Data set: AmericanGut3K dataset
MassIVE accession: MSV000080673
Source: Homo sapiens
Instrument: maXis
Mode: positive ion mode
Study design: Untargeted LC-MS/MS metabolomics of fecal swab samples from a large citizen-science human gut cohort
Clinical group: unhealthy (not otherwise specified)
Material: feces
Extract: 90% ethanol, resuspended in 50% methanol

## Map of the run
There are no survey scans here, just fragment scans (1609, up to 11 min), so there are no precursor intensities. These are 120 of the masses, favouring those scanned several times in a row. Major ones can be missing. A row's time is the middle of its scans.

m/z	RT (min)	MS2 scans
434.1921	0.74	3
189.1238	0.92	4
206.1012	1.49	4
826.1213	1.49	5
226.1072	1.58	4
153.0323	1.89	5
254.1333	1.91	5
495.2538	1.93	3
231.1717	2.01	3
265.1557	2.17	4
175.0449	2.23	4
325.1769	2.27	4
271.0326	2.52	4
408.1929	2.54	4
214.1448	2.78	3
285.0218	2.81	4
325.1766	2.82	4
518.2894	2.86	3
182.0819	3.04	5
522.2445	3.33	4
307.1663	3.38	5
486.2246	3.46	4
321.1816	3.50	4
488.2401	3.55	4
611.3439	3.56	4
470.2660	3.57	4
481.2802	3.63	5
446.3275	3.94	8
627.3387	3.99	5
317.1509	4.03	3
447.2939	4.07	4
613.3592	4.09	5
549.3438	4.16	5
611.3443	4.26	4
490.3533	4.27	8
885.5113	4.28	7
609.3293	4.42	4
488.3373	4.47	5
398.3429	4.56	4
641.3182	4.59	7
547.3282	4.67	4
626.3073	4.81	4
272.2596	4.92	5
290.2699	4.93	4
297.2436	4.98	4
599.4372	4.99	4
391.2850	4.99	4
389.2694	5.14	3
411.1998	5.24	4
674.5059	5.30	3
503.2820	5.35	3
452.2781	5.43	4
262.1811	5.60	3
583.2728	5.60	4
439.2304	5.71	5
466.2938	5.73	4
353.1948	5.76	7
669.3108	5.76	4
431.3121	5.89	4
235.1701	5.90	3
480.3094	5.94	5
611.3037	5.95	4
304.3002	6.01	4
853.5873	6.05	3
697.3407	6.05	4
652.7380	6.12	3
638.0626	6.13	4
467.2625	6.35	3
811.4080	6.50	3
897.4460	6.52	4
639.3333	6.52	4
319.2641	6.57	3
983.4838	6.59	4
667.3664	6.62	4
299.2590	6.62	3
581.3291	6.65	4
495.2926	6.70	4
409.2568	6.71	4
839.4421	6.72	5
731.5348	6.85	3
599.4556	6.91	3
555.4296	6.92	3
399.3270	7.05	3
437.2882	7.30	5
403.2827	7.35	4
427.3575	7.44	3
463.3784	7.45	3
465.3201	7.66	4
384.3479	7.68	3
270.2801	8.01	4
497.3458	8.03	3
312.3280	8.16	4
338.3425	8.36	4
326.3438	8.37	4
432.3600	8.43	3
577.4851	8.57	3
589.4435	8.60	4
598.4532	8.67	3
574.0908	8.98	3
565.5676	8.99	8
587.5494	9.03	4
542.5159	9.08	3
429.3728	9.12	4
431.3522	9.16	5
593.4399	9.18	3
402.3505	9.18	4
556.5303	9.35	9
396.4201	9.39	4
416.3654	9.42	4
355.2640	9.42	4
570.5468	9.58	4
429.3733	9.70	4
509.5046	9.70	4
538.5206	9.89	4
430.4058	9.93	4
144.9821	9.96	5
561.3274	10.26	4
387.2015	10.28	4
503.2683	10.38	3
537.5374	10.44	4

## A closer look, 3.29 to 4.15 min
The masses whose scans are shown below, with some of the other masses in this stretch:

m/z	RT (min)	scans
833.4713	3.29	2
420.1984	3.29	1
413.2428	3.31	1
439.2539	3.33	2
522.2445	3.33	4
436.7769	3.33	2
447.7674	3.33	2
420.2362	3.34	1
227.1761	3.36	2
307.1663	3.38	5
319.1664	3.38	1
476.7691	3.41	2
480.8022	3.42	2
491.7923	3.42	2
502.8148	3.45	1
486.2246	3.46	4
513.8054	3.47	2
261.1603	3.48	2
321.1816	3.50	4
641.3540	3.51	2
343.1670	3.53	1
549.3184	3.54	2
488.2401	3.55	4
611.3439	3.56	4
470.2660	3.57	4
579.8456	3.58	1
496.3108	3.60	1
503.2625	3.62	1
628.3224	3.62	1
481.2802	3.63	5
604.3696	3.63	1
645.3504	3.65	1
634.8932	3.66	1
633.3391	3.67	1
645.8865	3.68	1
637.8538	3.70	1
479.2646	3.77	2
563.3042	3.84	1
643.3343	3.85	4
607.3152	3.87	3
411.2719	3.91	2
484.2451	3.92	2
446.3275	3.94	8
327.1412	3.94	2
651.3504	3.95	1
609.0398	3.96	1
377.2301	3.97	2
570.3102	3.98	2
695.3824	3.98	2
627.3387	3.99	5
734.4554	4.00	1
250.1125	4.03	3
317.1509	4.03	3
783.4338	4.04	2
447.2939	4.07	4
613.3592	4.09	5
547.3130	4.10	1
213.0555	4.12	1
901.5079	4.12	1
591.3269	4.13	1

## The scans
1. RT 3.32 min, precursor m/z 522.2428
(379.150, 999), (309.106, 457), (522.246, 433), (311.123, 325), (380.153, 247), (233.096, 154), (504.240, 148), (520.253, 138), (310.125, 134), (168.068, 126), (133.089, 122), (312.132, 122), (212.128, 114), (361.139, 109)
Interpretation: No annotation.

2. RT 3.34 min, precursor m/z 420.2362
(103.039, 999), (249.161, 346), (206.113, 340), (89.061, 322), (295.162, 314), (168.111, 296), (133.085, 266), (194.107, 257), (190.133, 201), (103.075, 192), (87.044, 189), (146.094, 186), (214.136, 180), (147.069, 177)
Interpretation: By mass alone: 103.039 C4H7O3+, 89.061 C4H9O2+, 87.044 C4H7O2+. Commonly read as 89.061 (polyethylene glycol unit), though other structures fit.

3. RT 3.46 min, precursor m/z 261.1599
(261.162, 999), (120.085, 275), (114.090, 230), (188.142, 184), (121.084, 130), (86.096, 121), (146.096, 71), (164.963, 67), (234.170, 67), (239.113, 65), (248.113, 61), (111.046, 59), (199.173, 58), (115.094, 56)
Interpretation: By mass alone: 146.096 C10H12N+, 86.096 C5H12N+. Commonly read as 86.096 (leucine or isoleucine immonium), though other structures fit.

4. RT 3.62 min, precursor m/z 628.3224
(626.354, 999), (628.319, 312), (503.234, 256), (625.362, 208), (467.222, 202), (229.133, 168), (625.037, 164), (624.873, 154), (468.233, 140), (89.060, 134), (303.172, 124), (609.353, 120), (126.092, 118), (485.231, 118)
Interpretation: By mass alone: 126.092 C7H12NO+, 89.060 C4H9O2+.

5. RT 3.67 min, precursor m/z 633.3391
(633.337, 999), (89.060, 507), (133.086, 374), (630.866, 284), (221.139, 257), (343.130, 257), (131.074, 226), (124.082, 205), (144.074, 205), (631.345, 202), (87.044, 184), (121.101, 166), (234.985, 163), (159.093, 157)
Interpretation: Tentative composition C36H50NaO8+. This ion alone may not settle the call.

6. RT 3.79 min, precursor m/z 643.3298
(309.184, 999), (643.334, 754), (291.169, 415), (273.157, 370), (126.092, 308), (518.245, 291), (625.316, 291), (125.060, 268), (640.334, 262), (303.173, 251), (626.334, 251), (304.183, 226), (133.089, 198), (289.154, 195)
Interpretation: Mass differences fit H2O to 625.316. By mass alone: 126.092 C7H12NO+, 125.060 C7H9O2+.

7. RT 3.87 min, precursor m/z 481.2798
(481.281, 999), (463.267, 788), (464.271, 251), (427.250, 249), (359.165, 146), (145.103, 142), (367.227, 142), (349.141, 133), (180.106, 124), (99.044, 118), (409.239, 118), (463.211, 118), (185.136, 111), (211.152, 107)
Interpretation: Tentative composition C26H41O8+. This scan alone may not settle the call.

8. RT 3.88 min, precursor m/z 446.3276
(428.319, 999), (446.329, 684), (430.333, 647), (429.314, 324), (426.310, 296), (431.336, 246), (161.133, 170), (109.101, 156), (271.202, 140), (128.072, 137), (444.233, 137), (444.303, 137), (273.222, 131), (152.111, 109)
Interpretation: Composition C27H44NO4+; not identified further. This scan alone may not settle the call.

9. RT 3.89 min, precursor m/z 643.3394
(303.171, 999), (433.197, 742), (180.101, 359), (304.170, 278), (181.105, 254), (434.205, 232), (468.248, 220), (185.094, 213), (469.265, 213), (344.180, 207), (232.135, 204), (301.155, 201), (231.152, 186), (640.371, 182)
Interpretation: Unknown.

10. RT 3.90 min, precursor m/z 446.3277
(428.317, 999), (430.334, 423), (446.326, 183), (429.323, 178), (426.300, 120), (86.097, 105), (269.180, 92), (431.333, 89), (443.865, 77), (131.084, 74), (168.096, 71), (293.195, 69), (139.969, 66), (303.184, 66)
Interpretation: Tentative composition C27H44NO4+. This scan alone may not settle the call.
Annotated peaks:
- m/z 86.097 C5H12N+
- m/z 428.317 C27H42NO3+ (H2O lost)
- m/z 446.326 precursor

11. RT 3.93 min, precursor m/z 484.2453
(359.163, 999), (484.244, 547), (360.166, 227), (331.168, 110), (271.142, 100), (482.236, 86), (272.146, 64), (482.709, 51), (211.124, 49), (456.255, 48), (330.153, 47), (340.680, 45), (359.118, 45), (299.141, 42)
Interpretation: Tentative composition C27H30N7O2+.
Annotated peaks:
- m/z 299.141 C22H19O+
- m/z 484.244 precursor

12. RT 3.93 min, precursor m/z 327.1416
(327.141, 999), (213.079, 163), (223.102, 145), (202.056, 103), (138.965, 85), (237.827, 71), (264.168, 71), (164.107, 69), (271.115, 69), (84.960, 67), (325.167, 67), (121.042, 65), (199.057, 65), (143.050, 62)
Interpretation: By mass alone: 164.107 C10H14NO+.

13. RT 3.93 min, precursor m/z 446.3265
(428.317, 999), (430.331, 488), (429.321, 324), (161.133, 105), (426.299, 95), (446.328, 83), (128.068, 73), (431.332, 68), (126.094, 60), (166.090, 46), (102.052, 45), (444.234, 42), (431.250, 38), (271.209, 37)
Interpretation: Composition C27H44NO4+; not identified further. This scan alone may not settle the call.
Annotated peaks:
- m/z 428.317 C27H42NO3+ (H2O lost)
- m/z 446.328 precursor

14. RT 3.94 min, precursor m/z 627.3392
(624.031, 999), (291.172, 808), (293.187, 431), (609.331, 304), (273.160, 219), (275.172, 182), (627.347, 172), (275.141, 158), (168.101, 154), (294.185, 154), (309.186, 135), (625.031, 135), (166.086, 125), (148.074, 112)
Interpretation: Tentative composition C33H47N4O8+.
Annotated peaks:
- m/z 148.074 C7H8N4+•
- m/z 166.086 C9H12NO2+
- m/z 168.101 C9H14NO2+
- m/z 273.160 C16H21N2O2+
- m/z 275.172 C11H23N4O4+
- m/z 293.187 C16H25N2O3+
- m/z 294.185 C20H24NO+

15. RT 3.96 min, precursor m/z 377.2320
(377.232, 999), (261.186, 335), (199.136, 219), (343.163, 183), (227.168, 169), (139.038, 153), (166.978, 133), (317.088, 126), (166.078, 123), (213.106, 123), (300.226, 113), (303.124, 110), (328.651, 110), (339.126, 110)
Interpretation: Composition C22H33O5+; not identified further. This scan alone may not settle the call.

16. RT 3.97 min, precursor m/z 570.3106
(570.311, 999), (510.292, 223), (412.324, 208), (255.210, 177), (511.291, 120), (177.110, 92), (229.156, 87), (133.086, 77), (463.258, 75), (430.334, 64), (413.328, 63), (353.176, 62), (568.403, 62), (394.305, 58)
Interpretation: Tentative composition C29H48NO8S+. This scan alone may not settle the call.

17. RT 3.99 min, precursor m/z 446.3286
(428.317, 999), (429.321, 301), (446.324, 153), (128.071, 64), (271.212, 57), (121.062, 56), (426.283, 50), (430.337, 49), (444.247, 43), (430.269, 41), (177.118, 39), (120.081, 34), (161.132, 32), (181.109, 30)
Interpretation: Tentative composition C27H44NO4+.
Annotated peaks:
- m/z 128.071 C6H10NO2+
- m/z 428.317 C27H42NO3+ (H2O lost)
- m/z 446.324 precursor

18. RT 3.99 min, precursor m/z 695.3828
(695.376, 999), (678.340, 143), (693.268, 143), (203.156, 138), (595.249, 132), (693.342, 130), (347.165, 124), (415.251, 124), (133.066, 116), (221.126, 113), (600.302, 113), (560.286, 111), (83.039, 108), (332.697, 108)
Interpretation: Tentative composition C31H60NaO15+. This ion alone may not settle the call.

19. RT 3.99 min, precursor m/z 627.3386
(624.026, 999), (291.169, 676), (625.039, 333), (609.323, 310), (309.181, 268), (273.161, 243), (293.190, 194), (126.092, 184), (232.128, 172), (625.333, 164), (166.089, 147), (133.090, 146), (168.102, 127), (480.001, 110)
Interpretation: Tentative composition C33H47N4O8+. This scan alone may not settle the call.

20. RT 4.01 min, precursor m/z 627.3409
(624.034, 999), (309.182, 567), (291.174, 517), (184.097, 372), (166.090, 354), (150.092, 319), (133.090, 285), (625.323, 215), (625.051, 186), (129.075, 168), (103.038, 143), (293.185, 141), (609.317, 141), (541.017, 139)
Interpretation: Tentative composition C33H47N4O8+. This scan alone may not settle the call.

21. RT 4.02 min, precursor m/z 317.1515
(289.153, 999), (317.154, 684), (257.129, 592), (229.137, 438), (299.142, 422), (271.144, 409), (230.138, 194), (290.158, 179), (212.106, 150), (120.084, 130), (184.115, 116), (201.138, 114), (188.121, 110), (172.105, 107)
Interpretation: Mass differences fit CH2O2 to 271.144, C2H4O2 to 257.129.

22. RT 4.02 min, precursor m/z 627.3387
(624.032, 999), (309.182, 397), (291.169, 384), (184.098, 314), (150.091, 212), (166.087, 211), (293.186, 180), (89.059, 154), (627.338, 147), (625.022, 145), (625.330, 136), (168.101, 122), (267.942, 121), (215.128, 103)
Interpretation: Likely formula C33H46N4O8 ([M+H]+, ion C33H47N4O8+). Class: Tetrapyrroles and derivatives. This scan alone may not settle the call.
Annotated peaks:
- m/z 150.091 C9H12NO+
- m/z 168.101 C9H14NO2+
- m/z 184.098 C12H12N2+•
- m/z 291.169 C16H23N2O3+
- m/z 293.186 C16H25N2O3+
- m/z 627.338 precursor

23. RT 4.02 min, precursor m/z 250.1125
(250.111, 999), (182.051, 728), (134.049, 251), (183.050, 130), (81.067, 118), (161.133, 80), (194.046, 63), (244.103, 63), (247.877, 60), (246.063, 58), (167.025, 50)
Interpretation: Tentative composition C11H16N5S+. This scan alone may not settle the call.

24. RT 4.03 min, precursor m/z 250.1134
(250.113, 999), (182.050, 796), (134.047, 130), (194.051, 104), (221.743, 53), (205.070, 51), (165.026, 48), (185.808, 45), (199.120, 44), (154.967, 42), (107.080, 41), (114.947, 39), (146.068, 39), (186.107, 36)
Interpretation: Tentative composition C11H16N5S+. This scan alone may not settle the call.
Annotated peaks:
- m/z 182.050 C6H8N5S+ (C5H8 lost)
- m/z 250.113 precursor
Possible structures for C11H15N5S [M+H]+ (probability):
- 17% N-(3-methylbut-2-enyl)-2-methylsulfanyl-7H-purin-6-amine, CSc1nc(NCC=C(C)C)c2[nH]cnc2n1
- 83% something else

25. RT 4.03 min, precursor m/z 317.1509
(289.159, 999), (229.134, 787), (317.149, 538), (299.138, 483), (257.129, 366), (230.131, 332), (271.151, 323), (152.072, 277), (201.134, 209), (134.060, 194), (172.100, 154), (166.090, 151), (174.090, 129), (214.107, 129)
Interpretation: Likely formula C17H20N2O4 ([M+H]+, ion C17H21N2O4+). This scan alone may not settle the call.
Annotated peaks:
- m/z 134.060 C8H8NO+
- m/z 174.090 C11H12NO+
- m/z 214.107 C10H16NO4+
- m/z 229.134 C14H17N2O+ (C3H4O3 lost)
- m/z 230.131 C15H18O2+•
- m/z 257.129 C15H17N2O2+ (C2H4O2 lost)
- m/z 299.138 C17H19N2O3+ (H2O lost)
- m/z 317.149 precursor

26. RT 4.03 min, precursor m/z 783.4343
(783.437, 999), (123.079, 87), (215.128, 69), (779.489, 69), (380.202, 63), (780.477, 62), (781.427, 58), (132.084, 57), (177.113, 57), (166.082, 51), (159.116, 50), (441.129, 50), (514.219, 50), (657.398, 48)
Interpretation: Composition C35H68NaO17+; not identified further. This ion alone may not settle the call.

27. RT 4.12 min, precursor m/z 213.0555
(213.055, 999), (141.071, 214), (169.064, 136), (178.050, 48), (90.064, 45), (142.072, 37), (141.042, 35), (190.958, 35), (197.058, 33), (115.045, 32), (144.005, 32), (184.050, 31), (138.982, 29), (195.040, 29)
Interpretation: Tentative composition C13H9O3+.

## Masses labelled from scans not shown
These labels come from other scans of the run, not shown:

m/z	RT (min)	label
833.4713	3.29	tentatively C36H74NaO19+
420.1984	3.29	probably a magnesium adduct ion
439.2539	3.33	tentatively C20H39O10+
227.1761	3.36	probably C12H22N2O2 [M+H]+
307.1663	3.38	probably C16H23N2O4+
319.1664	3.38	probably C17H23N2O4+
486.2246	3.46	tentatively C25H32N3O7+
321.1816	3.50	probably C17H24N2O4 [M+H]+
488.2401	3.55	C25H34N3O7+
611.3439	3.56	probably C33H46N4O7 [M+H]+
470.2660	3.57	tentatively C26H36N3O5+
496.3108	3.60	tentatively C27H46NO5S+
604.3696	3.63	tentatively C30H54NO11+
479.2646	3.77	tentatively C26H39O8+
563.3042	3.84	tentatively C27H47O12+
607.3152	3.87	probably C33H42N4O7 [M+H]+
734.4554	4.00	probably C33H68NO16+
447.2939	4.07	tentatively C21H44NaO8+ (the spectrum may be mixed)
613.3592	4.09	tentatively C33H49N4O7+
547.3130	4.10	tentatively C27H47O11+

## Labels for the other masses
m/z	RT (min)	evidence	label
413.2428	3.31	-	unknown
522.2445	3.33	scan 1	unknown
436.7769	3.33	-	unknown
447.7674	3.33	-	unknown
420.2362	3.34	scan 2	unknown
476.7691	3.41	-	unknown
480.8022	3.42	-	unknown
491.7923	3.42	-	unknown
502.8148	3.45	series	probably an ethoxylated polymer, in a series 44.026 Da apart in neutral mass
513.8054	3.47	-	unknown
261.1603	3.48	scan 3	unknown
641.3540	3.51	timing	probably [2M+H]+ of the molecule that gives 321.1816 (C17H24N2O4)
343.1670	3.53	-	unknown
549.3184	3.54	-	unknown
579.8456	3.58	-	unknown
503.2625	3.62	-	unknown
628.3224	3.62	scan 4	unknown
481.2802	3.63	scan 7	tentatively C26H41O8+
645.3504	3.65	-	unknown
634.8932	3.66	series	probably an ethoxylated polymer, in a series 44.026 Da apart in neutral mass
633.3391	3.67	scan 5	tentatively C36H50NaO8+
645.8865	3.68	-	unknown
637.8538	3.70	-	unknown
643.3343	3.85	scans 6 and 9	unknown
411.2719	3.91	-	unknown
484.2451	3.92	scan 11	tentatively C27H30N7O2+
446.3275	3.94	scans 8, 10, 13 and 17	probably C27H44NO4+
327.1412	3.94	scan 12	unknown
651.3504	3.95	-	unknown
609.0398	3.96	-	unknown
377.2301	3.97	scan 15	probably C22H33O5+
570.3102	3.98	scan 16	tentatively C29H48NO8S+
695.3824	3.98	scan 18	tentatively C31H60NaO15+
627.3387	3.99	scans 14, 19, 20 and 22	probably C33H46N4O8 [M+H]+
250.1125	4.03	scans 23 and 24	tentatively C11H16N5S+
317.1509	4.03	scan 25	probably C17H20N2O4 [M+H]+
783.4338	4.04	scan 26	probably C35H68NaO17+
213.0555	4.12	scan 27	tentatively C13H9O3+
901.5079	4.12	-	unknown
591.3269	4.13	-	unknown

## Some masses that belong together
- At 3.50 min, 2 masses probably come from one molecule, C17H24N2O4: 321.1816 [M+H]+ and 641.3540 [2M+H]+.